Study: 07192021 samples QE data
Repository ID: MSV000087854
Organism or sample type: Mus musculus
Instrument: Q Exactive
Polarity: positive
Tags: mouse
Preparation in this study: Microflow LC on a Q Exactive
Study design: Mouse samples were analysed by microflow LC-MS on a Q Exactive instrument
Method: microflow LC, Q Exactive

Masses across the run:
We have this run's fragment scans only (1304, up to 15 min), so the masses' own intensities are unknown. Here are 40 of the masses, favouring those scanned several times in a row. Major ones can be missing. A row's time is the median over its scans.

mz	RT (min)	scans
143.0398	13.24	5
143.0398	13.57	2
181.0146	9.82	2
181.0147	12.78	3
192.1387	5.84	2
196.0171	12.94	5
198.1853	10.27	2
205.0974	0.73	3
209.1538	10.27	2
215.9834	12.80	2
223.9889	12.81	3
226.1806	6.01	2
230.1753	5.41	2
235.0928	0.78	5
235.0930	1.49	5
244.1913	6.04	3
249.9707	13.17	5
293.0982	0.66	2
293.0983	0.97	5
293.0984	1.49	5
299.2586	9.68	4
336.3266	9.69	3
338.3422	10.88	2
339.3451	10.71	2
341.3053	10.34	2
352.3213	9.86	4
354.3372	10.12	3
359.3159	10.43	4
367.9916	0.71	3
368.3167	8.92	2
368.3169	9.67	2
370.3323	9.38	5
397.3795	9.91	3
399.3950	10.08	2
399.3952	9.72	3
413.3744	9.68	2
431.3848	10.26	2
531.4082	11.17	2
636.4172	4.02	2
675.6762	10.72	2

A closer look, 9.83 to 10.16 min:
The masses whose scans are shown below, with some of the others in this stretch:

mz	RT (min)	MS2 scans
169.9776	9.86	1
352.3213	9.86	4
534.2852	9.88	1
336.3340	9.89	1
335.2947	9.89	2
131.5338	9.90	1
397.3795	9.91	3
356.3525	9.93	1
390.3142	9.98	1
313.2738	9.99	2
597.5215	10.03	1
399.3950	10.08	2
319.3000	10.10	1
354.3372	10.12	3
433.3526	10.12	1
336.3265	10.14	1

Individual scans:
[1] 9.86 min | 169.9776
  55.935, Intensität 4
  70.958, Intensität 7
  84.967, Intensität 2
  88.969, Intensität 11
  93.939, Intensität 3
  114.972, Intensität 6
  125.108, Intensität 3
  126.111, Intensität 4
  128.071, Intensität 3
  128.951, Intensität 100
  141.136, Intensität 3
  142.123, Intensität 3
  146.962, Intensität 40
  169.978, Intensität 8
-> Likely inorganic or metal-containing ion. Estimated probability 0.80.

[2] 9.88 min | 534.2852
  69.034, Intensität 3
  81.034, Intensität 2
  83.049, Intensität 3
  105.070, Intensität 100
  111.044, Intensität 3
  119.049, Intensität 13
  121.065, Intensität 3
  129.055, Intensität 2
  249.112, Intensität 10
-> Candidate ion formulas, none certain: C32H40NO6+, score 0.74. If C32H40NO6+: peaks explained: 249.112 C14H17O4+, 119.049 C8H7O+, 105.070 C8H9+.

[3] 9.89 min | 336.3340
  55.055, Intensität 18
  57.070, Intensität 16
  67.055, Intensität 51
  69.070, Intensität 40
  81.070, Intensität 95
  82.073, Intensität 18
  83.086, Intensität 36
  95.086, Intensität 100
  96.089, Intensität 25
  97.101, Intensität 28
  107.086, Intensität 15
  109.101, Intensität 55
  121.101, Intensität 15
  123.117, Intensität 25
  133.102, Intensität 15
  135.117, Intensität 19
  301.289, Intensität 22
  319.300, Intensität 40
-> Unknown.

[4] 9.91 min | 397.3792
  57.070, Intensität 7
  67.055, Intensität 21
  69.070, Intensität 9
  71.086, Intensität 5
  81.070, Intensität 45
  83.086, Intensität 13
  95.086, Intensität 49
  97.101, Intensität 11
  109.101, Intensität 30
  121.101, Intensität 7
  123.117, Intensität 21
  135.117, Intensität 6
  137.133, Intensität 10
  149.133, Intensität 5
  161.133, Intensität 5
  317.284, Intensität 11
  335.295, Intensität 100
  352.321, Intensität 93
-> The ion is C24H49N2O2+. Another ion of the same compound would help confirm this. Estimated probability 0.92.
Peak assignments:
57.070 C4H9+
67.055 C5H7+
69.070 C5H9+
71.086 C5H11+
81.070 C6H9+
83.086 C6H11+
95.086 C7H11+
97.101 C7H13+
109.101 C8H13+
121.101 C9H13+
123.117 C9H15+
135.117 C10H15+
137.133 C10H17+
149.133 C11H17+
161.133 C12H17+
352.321 C22H42NO2+

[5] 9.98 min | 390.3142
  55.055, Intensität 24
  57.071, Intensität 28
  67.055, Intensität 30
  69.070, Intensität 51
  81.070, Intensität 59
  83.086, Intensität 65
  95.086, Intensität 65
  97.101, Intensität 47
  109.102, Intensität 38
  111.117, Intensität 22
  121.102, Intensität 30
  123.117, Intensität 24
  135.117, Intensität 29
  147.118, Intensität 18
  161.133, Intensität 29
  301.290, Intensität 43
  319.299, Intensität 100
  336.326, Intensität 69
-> No annotation.

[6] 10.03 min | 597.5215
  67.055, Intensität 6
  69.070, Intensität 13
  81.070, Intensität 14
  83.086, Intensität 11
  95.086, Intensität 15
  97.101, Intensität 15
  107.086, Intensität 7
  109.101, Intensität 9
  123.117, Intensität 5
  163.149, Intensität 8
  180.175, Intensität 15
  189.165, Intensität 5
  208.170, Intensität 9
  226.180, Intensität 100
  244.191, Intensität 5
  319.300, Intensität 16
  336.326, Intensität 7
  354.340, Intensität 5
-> Best ion formula, uncertain: C35H69N2O5+. Estimated probability 0.86.
Peak assignments:
67.055 C5H7+
69.070 C5H9+
81.070 C6H9+
83.086 C6H11+
95.086 C7H11+
97.101 C7H13+
107.086 C8H11+
109.101 C8H13+
123.117 C9H15+
163.149 C12H19+
180.175 C12H22N+
189.165 C14H21+
208.170 C13H22NO+
226.180 C13H24NO2+
244.191 C13H26NO3+
319.300 C22H39O+
336.326 C22H42NO+

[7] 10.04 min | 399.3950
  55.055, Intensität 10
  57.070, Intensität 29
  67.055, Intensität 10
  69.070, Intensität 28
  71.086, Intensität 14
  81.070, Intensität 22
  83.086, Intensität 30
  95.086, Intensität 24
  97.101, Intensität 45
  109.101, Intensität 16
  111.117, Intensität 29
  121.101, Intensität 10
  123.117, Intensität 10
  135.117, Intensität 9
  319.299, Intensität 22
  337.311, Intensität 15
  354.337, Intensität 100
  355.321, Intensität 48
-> Losses from the precursor: C2H7N to 354.337.

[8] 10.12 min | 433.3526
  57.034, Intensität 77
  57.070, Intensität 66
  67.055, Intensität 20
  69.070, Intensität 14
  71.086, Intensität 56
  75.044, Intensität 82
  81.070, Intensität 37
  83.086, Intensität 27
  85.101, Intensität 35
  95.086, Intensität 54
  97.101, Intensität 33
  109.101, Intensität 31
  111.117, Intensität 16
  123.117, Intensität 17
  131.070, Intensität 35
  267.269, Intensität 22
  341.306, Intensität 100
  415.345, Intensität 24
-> [M+H]+ of C24H48O6; a weak lead is 3-(2,3-Dihydroxypropoxy)-2-hydroxypropyl stearate, CCCCCCCCCCCCCCCCCC(=O)OCC(O)COCC(O)CO or something close to it. Estimated probability 0.59.
Peak assignments:
57.034 C3H5O+
57.070 C4H9+
67.055 C5H7+
69.070 C5H9+
71.086 C5H11+
75.044 C3H7O2+
81.070 C6H9+
83.086 C6H11+
85.101 C6H13+
95.086 C7H11+
97.101 C7H13+
109.101 C8H13+
111.117 C8H15+
123.117 C9H15+
131.070 C6H11O3+
267.269 C18H35O+
341.306 C21H41O3+

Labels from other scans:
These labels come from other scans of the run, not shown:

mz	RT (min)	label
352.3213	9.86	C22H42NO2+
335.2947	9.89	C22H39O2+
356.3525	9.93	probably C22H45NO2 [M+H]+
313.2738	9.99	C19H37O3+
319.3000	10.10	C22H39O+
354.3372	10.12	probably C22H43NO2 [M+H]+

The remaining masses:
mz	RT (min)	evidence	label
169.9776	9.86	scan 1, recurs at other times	probably an inorganic or metal-containing ion (perhaps background, or a peak's tail)
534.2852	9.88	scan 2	unknown
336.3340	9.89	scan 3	unknown
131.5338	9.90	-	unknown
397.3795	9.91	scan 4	probably C24H49N2O2+
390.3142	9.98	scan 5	unknown
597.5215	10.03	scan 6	tentatively C35H69N2O5+
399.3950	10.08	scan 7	unknown
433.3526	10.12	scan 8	tentatively 3-(2,3-Dihydroxypropoxy)-2-hydroxypropyl stearate or an isomer, C24H48O6 [M+H]+, usually a lab contaminant
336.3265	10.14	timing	probably [M+H-H2O]+ of the molecule that gives 354.3372 (C22H43NO2)

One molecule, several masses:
- At 10.12 min, 2 masses probably come from one molecule, C22H43NO2: 354.3372 [M+H]+ and 336.3265 [M+H-H2O]+.